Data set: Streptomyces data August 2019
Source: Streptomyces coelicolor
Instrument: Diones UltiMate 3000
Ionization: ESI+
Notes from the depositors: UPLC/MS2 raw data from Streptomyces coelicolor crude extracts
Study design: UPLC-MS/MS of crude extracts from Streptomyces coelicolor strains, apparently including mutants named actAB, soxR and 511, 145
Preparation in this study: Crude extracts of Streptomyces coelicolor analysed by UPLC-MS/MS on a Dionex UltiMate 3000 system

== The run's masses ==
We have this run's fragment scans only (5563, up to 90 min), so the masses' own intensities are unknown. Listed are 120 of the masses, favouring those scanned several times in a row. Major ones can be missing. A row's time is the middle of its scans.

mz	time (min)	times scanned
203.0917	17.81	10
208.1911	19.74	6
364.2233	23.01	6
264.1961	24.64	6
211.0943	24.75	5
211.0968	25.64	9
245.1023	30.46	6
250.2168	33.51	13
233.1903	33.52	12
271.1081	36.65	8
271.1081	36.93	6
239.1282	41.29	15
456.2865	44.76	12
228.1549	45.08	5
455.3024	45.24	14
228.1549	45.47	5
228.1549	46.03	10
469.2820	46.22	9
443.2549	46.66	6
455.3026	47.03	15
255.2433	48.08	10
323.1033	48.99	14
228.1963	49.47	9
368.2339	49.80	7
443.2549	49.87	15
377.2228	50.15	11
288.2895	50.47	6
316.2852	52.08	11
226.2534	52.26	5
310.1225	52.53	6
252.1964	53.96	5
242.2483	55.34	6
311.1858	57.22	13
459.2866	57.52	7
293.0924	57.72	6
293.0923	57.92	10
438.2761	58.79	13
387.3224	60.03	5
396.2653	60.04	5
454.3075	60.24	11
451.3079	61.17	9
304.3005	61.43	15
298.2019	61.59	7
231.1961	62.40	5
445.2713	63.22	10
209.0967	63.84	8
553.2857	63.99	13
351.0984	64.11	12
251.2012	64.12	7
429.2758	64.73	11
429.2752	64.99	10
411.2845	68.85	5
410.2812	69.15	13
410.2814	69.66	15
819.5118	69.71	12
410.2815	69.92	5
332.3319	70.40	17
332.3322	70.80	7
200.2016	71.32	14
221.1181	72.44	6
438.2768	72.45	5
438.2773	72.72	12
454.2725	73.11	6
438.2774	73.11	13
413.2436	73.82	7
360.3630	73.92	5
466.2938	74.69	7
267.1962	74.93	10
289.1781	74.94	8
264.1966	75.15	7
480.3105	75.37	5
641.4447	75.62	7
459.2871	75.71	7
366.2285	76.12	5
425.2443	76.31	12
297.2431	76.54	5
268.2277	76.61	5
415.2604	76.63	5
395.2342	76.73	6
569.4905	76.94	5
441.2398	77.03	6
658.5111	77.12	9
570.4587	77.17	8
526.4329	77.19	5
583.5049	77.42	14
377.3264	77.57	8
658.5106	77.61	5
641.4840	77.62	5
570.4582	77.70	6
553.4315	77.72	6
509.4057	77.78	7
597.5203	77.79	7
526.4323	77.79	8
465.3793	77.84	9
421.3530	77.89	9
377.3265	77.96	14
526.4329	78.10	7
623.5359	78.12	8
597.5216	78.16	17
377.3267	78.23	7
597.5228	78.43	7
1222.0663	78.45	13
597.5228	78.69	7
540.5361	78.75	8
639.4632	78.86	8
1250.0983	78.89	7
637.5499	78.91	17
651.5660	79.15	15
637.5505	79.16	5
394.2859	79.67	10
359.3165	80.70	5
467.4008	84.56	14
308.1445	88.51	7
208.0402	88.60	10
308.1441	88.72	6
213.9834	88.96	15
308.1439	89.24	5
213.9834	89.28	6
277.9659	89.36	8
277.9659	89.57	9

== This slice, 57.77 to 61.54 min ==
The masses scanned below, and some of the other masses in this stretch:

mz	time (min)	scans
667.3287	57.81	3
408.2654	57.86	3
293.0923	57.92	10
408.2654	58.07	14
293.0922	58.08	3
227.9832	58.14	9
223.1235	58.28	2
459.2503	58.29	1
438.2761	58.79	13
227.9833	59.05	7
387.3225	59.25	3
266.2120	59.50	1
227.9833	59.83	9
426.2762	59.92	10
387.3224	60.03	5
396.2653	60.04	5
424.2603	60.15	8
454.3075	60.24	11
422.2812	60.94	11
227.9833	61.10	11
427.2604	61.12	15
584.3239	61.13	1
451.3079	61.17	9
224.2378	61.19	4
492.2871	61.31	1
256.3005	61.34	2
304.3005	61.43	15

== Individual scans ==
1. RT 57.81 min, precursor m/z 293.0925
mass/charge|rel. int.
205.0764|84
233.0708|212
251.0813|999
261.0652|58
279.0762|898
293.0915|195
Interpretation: Ion C17H13N2O3+, likely [M+H]+ of C17H12N2O3; structure open. Confidence 0.99.
Peak assignments: 205.0764: C14H9N2+ (loss of C3H4O3) | 233.0708: C15H9N2O+ (loss of C2H4O2) | 251.0813: C15H11N2O2+ (loss of C2H2O) | 261.0652: C16H9N2O2+ (loss of CH4O) | 279.0762: C16H11N2O3+ (loss of CH2) | 293.0915: precursor
Possible structures for C17H12N2O3 [M+H]+ (probability): methyl 1-(furan-3-yl)-9H-pyrido[3,4-b]indole-3-carboxylate, COC(=O)c1cc2c([nH]c3ccccc32)c(-c2ccoc2)n1 0.38 | methyl 1-(furan-2-yl)-9H-pyrido[3,4-b]indole-3-carboxylate, COC(=O)c1cc2c([nH]c3ccccc32)c(-c2ccco2)n1 0.21 | none of these 0.41

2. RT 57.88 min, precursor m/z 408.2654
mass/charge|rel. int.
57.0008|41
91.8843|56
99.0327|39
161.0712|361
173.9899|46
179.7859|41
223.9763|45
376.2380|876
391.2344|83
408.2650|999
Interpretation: Ion C25H34N3O2+, likely [M+H]+ of C25H33N3O2; structure open. This scan alone may not settle the call. Confidence 0.78.
Peak assignments: 161.0712: C9H9N2O+ | 376.2380: C24H30N3O+ (loss of CH4O) | 408.2650: precursor
Possible structures for C25H33N3O2 [M+H]+ (probability): COc1cc(-c2ccc[nH]2)[nH]c1C=C1C=CC(CCCCCCCCCC(C)=O)=N1 0.13 | Premarineosin A, COC1=CC(c2ccc[nH]2)=NC12OC(C)CC1CCCCCCCc3ccc([nH]3)C12 0.10 | none of these 0.77

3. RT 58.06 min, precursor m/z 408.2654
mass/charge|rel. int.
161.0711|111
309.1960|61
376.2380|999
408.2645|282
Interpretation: Ion C25H34N3O2+, likely [M+H]+ of C25H33N3O2; structure open. Confidence 0.84.
Peak assignments: 161.0711: C9H9N2O+ | 309.1960: C20H25N2O+ (loss of C5H9NO) | 376.2380: C24H30N3O+ (loss of CH4O) | 408.2645: precursor
Possible structures for C25H33N3O2 [M+H]+ (probability): COc1cc(-c2ccc[nH]2)[nH]c1C=C1C=CC(CCCCCCCCCC(C)=O)=N1 0.16 | Premarineosin A, COC1=CC(c2ccc[nH]2)=NC12OC(C)CC1CCCCCCCc3ccc([nH]3)C12 0.13 | none of these 0.71

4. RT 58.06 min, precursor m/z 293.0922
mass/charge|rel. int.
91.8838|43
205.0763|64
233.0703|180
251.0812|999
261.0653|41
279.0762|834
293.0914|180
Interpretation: Ion C17H13N2O3+, likely [M+H]+ of C17H12N2O3; structure open. Confidence 0.99.
Peak assignments: 205.0763: C14H9N2+ (loss of C3H4O3) | 233.0703: C15H9N2O+ (loss of C2H4O2) | 251.0812: C15H11N2O2+ (loss of C2H2O) | 261.0653: C16H9N2O2+ (loss of CH4O) | 279.0762: C16H11N2O3+ (loss of CH2) | 293.0914: precursor
Possible structures for C17H12N2O3 [M+H]+ (probability): methyl 1-(furan-3-yl)-9H-pyrido[3,4-b]indole-3-carboxylate, COC(=O)c1cc2c([nH]c3ccccc32)c(-c2ccoc2)n1 0.38 | methyl 1-(furan-2-yl)-9H-pyrido[3,4-b]indole-3-carboxylate, COC(=O)c1cc2c([nH]c3ccccc32)c(-c2ccco2)n1 0.21 | none of these 0.41

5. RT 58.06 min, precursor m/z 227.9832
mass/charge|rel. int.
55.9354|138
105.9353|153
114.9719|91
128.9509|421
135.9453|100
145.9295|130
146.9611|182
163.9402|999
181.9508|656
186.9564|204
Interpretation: Reads as inorganic or metal-containing ion. Confidence 0.80.

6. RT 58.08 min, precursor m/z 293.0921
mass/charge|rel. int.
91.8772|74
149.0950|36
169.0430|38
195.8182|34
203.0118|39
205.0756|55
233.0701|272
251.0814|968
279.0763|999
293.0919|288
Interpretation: Ion C17H13N2O3+, likely [M+H]+ of C17H12N2O3; structure open. Confidence 0.99.
Peak assignments: 205.0756: C14H9N2+ (loss of C3H4O3) | 233.0701: C15H9N2O+ (loss of C2H4O2) | 251.0814: C15H11N2O2+ (loss of C2H2O) | 279.0763: C16H11N2O3+ (loss of CH2) | 293.0919: precursor
Possible structures for C17H12N2O3 [M+H]+ (probability): methyl 1-(furan-3-yl)-9H-pyrido[3,4-b]indole-3-carboxylate, COC(=O)c1cc2c([nH]c3ccccc32)c(-c2ccoc2)n1 0.38 | methyl 1-(furan-2-yl)-9H-pyrido[3,4-b]indole-3-carboxylate, COC(=O)c1cc2c([nH]c3ccccc32)c(-c2ccco2)n1 0.21 | none of these 0.41

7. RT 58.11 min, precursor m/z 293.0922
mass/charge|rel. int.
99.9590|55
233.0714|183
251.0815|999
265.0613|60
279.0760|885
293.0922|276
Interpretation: Ion C17H13N2O3+, likely [M+H]+ of C17H12N2O3; structure open. Confidence 0.99.
Peak assignments: 233.0714: C15H9N2O+ (loss of C2H4O2) | 251.0815: C15H11N2O2+ (loss of C2H2O) | 265.0613: C15H9N2O3+ (loss of C2H4) | 279.0760: C16H11N2O3+ (loss of CH2) | 293.0922: precursor
Possible structures for C17H12N2O3 [M+H]+ (probability): methyl 1-(furan-3-yl)-9H-pyrido[3,4-b]indole-3-carboxylate, COC(=O)c1cc2c([nH]c3ccccc32)c(-c2ccoc2)n1 0.38 | methyl 1-(furan-2-yl)-9H-pyrido[3,4-b]indole-3-carboxylate, COC(=O)c1cc2c([nH]c3ccccc32)c(-c2ccco2)n1 0.21 | none of these 0.41

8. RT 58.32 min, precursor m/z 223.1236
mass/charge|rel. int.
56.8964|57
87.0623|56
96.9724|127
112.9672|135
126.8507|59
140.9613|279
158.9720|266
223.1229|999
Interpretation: Composition C15H15N2+; not identified further. This scan alone may not settle the call.

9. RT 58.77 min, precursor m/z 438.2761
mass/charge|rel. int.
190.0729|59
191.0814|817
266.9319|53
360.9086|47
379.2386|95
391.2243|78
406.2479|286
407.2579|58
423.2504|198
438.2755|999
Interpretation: Ion formula probably C26H36N3O3+. Confidence 0.51.
Peak assignments: 191.0814: C10H11N2O2+ | 379.2386: C24H31N2O2+ (loss of C2H5NO) | 406.2479: C25H32N3O2+ (loss of CH4O) | 423.2504: C25H33N3O3+• | 438.2755: precursor
Possible structures for C26H35N3O3 [M+H]+ (probability): COC(=O)c1ccc2[nH]c(CC3CC(C(C)C)C(CNC(=O)C4CCC4)C=C3C)nc2c1 0.09 | COC(=O)CCCCCCCCCCc1ccc(C=C2N=C(c3ccc[nH]3)C=C2OC)[nH]1 (in silico) 0.07 | none of these 0.84

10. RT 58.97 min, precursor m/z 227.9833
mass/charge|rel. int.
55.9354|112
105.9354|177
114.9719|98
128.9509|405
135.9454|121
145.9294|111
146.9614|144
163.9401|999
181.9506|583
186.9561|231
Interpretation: Reads as inorganic or metal-containing ion. Confidence 0.80.

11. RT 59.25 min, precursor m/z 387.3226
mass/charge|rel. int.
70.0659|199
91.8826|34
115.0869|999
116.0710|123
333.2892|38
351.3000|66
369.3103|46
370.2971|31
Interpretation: Tentatively 3-hydroxyhexadecanoyl ornithine, CCCCCCCCCCCCCC(O)CC(=O)NC(CCCN)C(=O)O or a related isomer (C21H42N2O4, [M+H]+). Confidence 0.56.
Peak assignments: 70.0659: C4H8N+ | 115.0869: C5H11N2O+ | 116.0710: C5H10NO2+ | 351.3000: C21H39N2O2+ (loss of 2 H2O) | 369.3103: C21H41N2O3+ (loss of H2O)

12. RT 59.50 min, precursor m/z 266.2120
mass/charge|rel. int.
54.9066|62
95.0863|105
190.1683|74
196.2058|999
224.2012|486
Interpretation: Ion formula probably C16H28NO2+. Confidence 0.90.
Peak assignments: 95.0863: C7H11+ (loss of C9H17NO2) | 196.2058: C13H26N+ (loss of C3H2O2) | 224.2012: C14H26NO+ (loss of C2H2O)

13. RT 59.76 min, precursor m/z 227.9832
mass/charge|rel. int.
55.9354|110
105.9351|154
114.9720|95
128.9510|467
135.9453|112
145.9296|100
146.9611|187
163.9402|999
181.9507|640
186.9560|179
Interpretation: Reads as inorganic or metal-containing ion. Confidence 0.80.

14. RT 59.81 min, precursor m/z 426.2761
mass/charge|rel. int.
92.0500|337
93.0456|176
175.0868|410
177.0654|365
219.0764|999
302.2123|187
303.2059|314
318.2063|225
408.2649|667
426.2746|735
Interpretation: Level 4: C25H35N3O3 | [M+H]+.
Peak assignments: 92.0500: C6H6N+ | 93.0456: C5H5N2+ | 175.0868: C10H11N2O+ | 177.0654: C9H9N2O2+ | 219.0764: C11H11N2O3+ | 302.2123: C19H28NO2+ (loss of C6H8N2O) | 303.2059: C18H27N2O2+ (loss of C7H9NO) | 318.2063: C19H28NO3+ (loss of C6H8N2) | 408.2649: C25H34N3O2+ (loss of H2O) | 426.2746: precursor

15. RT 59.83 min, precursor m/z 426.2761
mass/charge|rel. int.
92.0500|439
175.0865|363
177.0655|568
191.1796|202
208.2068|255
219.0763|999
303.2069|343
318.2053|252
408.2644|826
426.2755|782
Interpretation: Ion formula probably C25H36N3O3+. This ion alone may not settle the call. Confidence 0.51.
Peak assignments: 92.0500: C6H6N+ | 175.0865: C10H11N2O+ | 177.0655: C9H9N2O2+ | 191.1796: C14H23+ | 208.2068: C14H26N+ | 219.0763: C11H11N2O3+ | 303.2069: C18H27N2O2+ (loss of C7H9NO) | 318.2053: C19H28NO3+ (loss of C6H8N2) | 408.2644: C25H34N3O2+ (loss of H2O) | 426.2755: precursor

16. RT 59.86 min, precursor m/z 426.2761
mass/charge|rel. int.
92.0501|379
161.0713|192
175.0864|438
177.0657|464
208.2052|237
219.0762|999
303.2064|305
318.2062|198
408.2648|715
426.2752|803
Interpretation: Level 4: C25H35N3O3 | [M+H]+.
Peak assignments: 92.0501: C6H6N+ | 161.0713: C9H9N2O+ | 175.0864: C10H11N2O+ | 177.0657: C9H9N2O2+ | 219.0762: C11H11N2O3+ | 303.2064: C18H27N2O2+ (loss of C7H9NO) | 318.2062: C19H28NO3+ (loss of C6H8N2) | 408.2648: C25H34N3O2+ (loss of H2O) | 426.2752: precursor

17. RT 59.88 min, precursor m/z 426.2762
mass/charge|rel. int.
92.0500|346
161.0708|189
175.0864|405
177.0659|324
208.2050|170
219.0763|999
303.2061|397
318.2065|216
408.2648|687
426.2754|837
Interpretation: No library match. Ranked ion formulas (unconfirmed): C25H36N3O3+, score 0.89. Top candidate: [M+H]+ of C25H35N3O3. Under C25H36N3O3+: fragments: 408.2648 C25H34N3O2+, 318.2065 C19H28NO3+, 303.2061 C18H27N2O2+, 219.0763 C11H11N2O3+, 177.0659 C9H9N2O2+, 175.0864 C10H11N2O+, 161.0708 C9H9N2O+, 92.0500 C6H6N+. Losses from the precursor: H2O to 408.2648.

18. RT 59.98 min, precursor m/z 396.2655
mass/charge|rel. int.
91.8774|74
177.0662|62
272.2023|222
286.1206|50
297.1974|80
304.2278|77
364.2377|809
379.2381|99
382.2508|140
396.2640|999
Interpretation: Formula only (level 4): C24H33N3O2, [M+H]+.
Peak assignments: 177.0662: C9H9N2O2+ | 272.2023: C18H26NO+ (loss of C6H8N2O) | 297.1974: C19H25N2O+ (loss of C5H9NO) | 304.2278: C19H30NO2+ (loss of C5H4N2) | 364.2377: C23H30N3O+ (loss of CH4O) | 379.2381: C24H31N2O2+ (loss of NH3) | 382.2508: C23H32N3O2+ (loss of CH2) | 396.2640: precursor

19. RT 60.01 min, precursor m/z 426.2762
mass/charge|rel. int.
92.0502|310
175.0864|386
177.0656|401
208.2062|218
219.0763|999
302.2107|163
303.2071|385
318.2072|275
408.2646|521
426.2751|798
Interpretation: Ion formula probably C25H36N3O3+. This ion alone may not settle the call. Confidence 0.69.
Peak assignments: 92.0502: C6H6N+ | 175.0864: C10H11N2O+ | 177.0656: C9H9N2O2+ | 208.2062: C14H26N+ | 219.0763: C11H11N2O3+ | 302.2107: C19H28NO2+ (loss of C6H8N2O) | 303.2071: C18H27N2O2+ (loss of C7H9NO) | 318.2072: C19H28NO3+ (loss of C6H8N2) | 408.2646: C25H34N3O2+ (loss of H2O) | 426.2751: precursor

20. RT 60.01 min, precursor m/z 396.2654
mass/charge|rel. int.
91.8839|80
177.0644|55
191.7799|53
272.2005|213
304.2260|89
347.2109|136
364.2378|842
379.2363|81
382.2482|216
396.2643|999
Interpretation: Formula C24H33N3O2 ([M+H]+), rings plus double bonds: 10. No structure assigned.
Peak assignments: 272.2005: C18H26NO+ (loss of C6H8N2O) | 347.2109: C23H27N2O+ | 364.2378: C23H30N3O+ (loss of CH4O) | 382.2482: C23H32N3O2+ (loss of CH2) | 396.2643: precursor

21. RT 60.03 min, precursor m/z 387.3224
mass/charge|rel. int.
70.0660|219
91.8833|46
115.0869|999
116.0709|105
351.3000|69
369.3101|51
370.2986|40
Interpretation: Tentatively 3-hydroxyhexadecanoyl ornithine, CCCCCCCCCCCCCC(O)CC(=O)NC(CCCN)C(=O)O or a related isomer (C21H42N2O4, [M+H]+). Confidence 0.56. Likely class: Carboxylic acids and derivatives.
Peak assignments: 70.0660: C4H8N+ | 115.0869: C5H11N2O+ | 116.0709: C5H10NO2+ | 351.3000: C21H39N2O2+ (loss of 2 H2O) | 369.3101: C21H41N2O3+ (loss of H2O)

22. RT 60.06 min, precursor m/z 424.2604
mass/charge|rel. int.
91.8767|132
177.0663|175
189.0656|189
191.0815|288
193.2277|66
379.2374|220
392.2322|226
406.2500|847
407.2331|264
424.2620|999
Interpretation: Formula only (level 4): C25H33N3O3, [M+H]+.
Peak assignments: 177.0663: C9H9N2O2+ | 189.0656: C10H9N2O2+ | 191.0815: C10H11N2O2+ | 379.2374: C24H31N2O2+ (loss of CH3NO) | 392.2322: C24H30N3O2+ (loss of CH4O) | 406.2500: C25H32N3O2+ (loss of H2O) | 407.2331: C25H31N2O3+ (loss of NH3) | 424.2620: precursor

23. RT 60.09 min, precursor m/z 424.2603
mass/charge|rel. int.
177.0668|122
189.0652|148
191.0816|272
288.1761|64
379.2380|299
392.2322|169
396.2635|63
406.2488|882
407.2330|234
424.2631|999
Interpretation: Formula C25H33N3O3 ([M+H]+), rings plus double bonds: 11. No structure assigned.
Peak assignments: 177.0668: C9H9N2O2+ | 191.0816: C10H11N2O2+ | 288.1761: C21H22N+ (loss of C4H12N2O3) | 379.2380: C24H31N2O2+ (loss of CH3NO) | 392.2322: C24H30N3O2+ (loss of CH4O) | 396.2635: C24H34N3O2+ (loss of CO) | 406.2488: C25H32N3O2+ (loss of H2O) | 407.2330: C25H31N2O3+ (loss of NH3) | 424.2631: precursor

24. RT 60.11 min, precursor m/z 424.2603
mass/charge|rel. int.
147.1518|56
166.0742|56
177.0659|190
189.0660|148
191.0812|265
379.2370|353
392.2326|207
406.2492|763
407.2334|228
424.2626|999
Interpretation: Level 4: C25H33N3O3 | [M+H]+.
Peak assignments: 177.0659: C9H9N2O2+ | 189.0660: C10H9N2O2+ | 191.0812: C10H11N2O2+ | 379.2370: C24H31N2O2+ (loss of CH3NO) | 392.2326: C24H30N3O2+ (loss of CH4O) | 406.2492: C25H32N3O2+ (loss of H2O) | 407.2334: C25H31N2O3+ (loss of NH3) | 424.2626: precursor

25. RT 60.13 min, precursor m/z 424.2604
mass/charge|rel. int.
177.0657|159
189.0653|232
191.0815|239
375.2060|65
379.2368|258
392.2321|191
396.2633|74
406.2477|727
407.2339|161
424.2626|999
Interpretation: C25H34N3O3+ fits the precursor's mass; [M+H]+ of C25H33N3O3. Structure not assigned.
Peak assignments: 177.0657: C9H9N2O2+ | 189.0653: C10H9N2O2+ | 191.0815: C10H11N2O2+ | 375.2060: C24H27N2O2+ | 379.2368: C24H31N2O2+ (loss of CH3NO) | 392.2321: C24H30N3O2+ (loss of CH4O) | 396.2633: C24H34N3O2+ (loss of CO) | 406.2477: C25H32N3O2+ (loss of H2O) | 407.2339: C25H31N2O3+ (loss of NH3) | 424.2626: precursor

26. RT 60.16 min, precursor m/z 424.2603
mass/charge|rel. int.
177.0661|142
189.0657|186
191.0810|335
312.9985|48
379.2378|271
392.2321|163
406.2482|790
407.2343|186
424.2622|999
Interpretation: Formula C25H33N3O3 ([M+H]+), rings plus double bonds: 11. No structure assigned.
Peak assignments: 177.0661: C9H9N2O2+ | 189.0657: C10H9N2O2+ | 191.0810: C10H11N2O2+ | 379.2378: C24H31N2O2+ (loss of CH3NO) | 392.2321: C24H30N3O2+ (loss of CH4O) | 406.2482: C25H32N3O2+ (loss of H2O) | 407.2343: C25H31N2O3+ (loss of NH3) | 424.2622: precursor

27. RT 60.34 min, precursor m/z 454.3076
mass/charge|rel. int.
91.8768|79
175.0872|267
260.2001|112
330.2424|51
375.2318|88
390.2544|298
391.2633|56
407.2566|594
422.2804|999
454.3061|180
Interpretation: Ion formula probably C27H40N3O3+. Confidence 0.77.
Peak assignments: 175.0872: C10H11N2O+ | 260.2001: C17H26NO+ (loss of C10H14N2O2) | 330.2424: C21H32NO2+ (loss of C6H8N2O) | 375.2318: C26H31O2+ | 390.2544: C25H32N3O+ | 407.2566: C25H33N3O2+• | 422.2804: C26H36N3O2+ (loss of CH4O) | 454.3061: precursor

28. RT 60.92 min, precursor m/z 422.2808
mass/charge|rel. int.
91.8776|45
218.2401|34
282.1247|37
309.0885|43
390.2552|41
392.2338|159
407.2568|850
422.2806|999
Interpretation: Ion formula probably C26H36N3O2+. This scan alone may not settle the call. Confidence 0.90.
Peak assignments: 282.1247: C16H16N3O2+ (loss of C10H20) | 390.2552: C25H32N3O+ (loss of CH4O) | 392.2338: C24H30N3O2+ (loss of C2H6) | 407.2568: C25H33N3O2+• | 422.2806: precursor
Possible structures for C26H35N3O2 [M+H]+ (probability): Mazapertine, CC(C)Oc1ccccc1N1CCN(Cc2cccc(C(=O)N3CCCCC3)c2)CC1 0.21 | CN(C)c1ccc2c(c1)CN(CC(=O)c1cc(C(C)(C)C)c(O)c(C(C)(C)C)c1)C2=N 0.05 | CCCC(C(=O)OC)c1c(C)nc2cc(C(C)(C)C)nn2c1-c1ccc(C(C)C)cc1 0.03 | none of these 0.71

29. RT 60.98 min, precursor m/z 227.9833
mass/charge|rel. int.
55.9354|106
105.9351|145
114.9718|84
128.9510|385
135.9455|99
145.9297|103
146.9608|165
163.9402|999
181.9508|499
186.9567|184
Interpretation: Reads as inorganic or metal-containing ion. Confidence 0.80.

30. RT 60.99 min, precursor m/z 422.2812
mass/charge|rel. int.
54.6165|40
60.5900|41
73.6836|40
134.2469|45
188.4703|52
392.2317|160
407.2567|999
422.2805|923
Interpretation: Ion formula probably C26H36N3O2+. This scan alone may not settle the call. Confidence 0.90.
Peak assignments: 407.2567: C25H33N3O2+• | 422.2805: precursor
Possible structures for C26H35N3O2 [M+H]+ (probability): Mazapertine, CC(C)Oc1ccccc1N1CCN(Cc2cccc(C(=O)N3CCCCC3)c2)CC1 0.21 | CN(C)c1ccc2c(c1)CN(CC(=O)c1cc(C(C)(C)C)c(O)c(C(C)(C)C)c1)C2=N 0.05 | CCCC(C(=O)OC)c1c(C)nc2cc(C(C)(C)C)nn2c1-c1ccc(C(C)C)cc1 0.03 | none of these 0.71

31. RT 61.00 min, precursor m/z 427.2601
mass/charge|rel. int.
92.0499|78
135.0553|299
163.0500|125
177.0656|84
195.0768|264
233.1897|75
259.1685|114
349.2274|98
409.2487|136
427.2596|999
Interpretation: Ion C25H35N2O4+, likely [M+H]+ of C25H34N2O4; structure open. Confidence 0.86.
Peak assignments: 92.0499: C6H6N+ | 135.0553: C7H7N2O+ | 163.0500: C8H7N2O2+ | 177.0656: C9H9N2O2+ | 195.0768: C9H11N2O3+ | 233.1897: C16H25O+ (loss of C9H10N2O3) | 259.1685: C17H23O2+ (loss of C8H12N2O2) | 349.2274: C23H29N2O+ (loss of C2H6O3) | 409.2487: C25H33N2O3+ (loss of H2O) | 427.2596: precursor

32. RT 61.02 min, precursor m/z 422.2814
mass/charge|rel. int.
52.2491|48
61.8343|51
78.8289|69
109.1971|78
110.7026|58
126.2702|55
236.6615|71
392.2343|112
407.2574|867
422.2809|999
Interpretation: Ion formula probably C26H36N3O2+. This scan alone may not settle the call. Confidence 0.90.
Peak assignments: 392.2343: C24H30N3O2+ (loss of C2H6) | 407.2574: C25H33N3O2+• | 422.2809: precursor
Possible structures for C26H35N3O2 [M+H]+ (probability): Mazapertine, CC(C)Oc1ccccc1N1CCN(Cc2cccc(C(=O)N3CCCCC3)c2)CC1 0.21 | CN(C)c1ccc2c(c1)CN(CC(=O)c1cc(C(C)(C)C)c(O)c(C(C)(C)C)c1)C2=N 0.05 | CCCC(C(=O)OC)c1c(C)nc2cc(C(C)(C)C)nn2c1-c1ccc(C(C)C)cc1 0.03 | none of these 0.71

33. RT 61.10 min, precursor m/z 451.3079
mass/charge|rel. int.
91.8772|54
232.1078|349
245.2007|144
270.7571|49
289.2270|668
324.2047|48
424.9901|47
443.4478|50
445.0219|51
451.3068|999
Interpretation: Ion formula probably C27H39N4O2+. This ion alone may not settle the call. Confidence 0.55.
Peak assignments: 232.1078: C12H14N3O2+ | 245.2007: C16H25N2+ | 289.2270: C18H29N2O+ (loss of C9H10N2O) | 451.3068: precursor

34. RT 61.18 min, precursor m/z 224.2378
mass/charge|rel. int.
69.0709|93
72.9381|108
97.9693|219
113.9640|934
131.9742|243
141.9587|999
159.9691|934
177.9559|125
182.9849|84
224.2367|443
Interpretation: Reads as inorganic or metal-containing ion. Confidence 0.80.

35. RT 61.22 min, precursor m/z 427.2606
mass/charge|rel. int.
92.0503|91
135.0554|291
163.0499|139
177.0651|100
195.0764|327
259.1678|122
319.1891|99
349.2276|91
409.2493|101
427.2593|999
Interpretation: Ion C25H35N2O4+, likely [M+H]+ of C25H34N2O4; structure open. Confidence 0.86.
Peak assignments: 92.0503: C6H6N+ | 135.0554: C7H7N2O+ | 163.0499: C8H7N2O2+ | 195.0764: C9H11N2O3+ | 349.2276: C23H29N2O+ (loss of C2H6O3) | 409.2493: C25H33N2O3+ (loss of H2O) | 427.2593: precursor

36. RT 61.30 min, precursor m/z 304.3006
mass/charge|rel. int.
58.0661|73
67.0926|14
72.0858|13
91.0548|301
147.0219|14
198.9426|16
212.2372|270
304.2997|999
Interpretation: Composition C21H38N+; not identified further. Confidence 1.00. Likely class: Benzene and substituted derivatives.
Peak assignments: 58.0661: C3H8N+ | 91.0548: C7H7+ | 212.2372: C14H30N+ (loss of C7H8) | 304.2997: precursor

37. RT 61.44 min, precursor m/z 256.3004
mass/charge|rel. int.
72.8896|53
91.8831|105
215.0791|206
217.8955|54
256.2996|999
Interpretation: Ion formula probably C17H38N+.

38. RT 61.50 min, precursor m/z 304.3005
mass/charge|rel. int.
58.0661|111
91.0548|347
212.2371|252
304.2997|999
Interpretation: [M]+ of C21H38N; probably Benzododecinium, CCCCCCCCCCCC[N+](C)(C)Cc1ccccc1 or a near isomer. Confidence 0.73.
Peak assignments: 58.0661: C3H8N+ | 91.0548: C7H7+ | 212.2371: C14H30N+ (loss of C7H8) | 304.2997: precursor

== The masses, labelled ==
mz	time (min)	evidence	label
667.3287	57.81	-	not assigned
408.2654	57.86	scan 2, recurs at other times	probably C25H33N3O2 [M+H]+ (perhaps background, or a peak's tail)
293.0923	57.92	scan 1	probably C17H12N2O3 [M+H]+
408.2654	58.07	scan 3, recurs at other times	probably C25H33N3O2 [M+H]+ (perhaps background, or a peak's tail)
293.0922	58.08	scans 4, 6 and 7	probably C17H12N2O3 [M+H]+
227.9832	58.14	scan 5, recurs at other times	probably an inorganic or metal-containing ion (perhaps background, or a peak's tail)
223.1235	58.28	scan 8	probably C15H15N2+
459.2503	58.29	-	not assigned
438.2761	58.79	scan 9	tentatively C26H36N3O3+
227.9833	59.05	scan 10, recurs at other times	probably an inorganic or metal-containing ion (perhaps background, or a peak's tail)
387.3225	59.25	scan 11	tentatively 3-hydroxyhexadecanoyl ornithine or an isomer, C21H42N2O4 [M+H]+
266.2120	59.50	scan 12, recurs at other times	tentatively C16H28NO2+ (perhaps background, or a peak's tail)
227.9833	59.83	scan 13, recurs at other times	probably an inorganic or metal-containing ion (perhaps background, or a peak's tail)
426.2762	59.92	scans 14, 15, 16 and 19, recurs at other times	probably C25H35N3O3 [M+H]+ (perhaps background, or a peak's tail)
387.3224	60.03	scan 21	tentatively 3-hydroxyhexadecanoyl ornithine or an isomer, C21H42N2O4 [M+H]+
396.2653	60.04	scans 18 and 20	probably C24H33N3O2 [M+H]+
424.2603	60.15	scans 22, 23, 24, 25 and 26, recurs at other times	probably C25H33N3O3 [M+H]+ (perhaps background, or a peak's tail)
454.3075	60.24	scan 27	tentatively C27H40N3O3+
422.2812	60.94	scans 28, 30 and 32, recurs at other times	tentatively C26H36N3O2+ (perhaps background, or a peak's tail)
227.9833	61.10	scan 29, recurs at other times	probably an inorganic or metal-containing ion (perhaps background, or a peak's tail)
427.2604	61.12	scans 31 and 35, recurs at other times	probably C25H34N2O4 [M+H]+ (perhaps background, or a peak's tail)
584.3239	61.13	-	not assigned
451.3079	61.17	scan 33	tentatively C27H39N4O2+
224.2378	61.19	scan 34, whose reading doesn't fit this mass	not assigned
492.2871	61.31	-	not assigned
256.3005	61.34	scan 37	tentatively C17H38N+
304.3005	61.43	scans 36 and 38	likely Benzododecinium or an isomer, C21H38N [M]+, usually a lab contaminant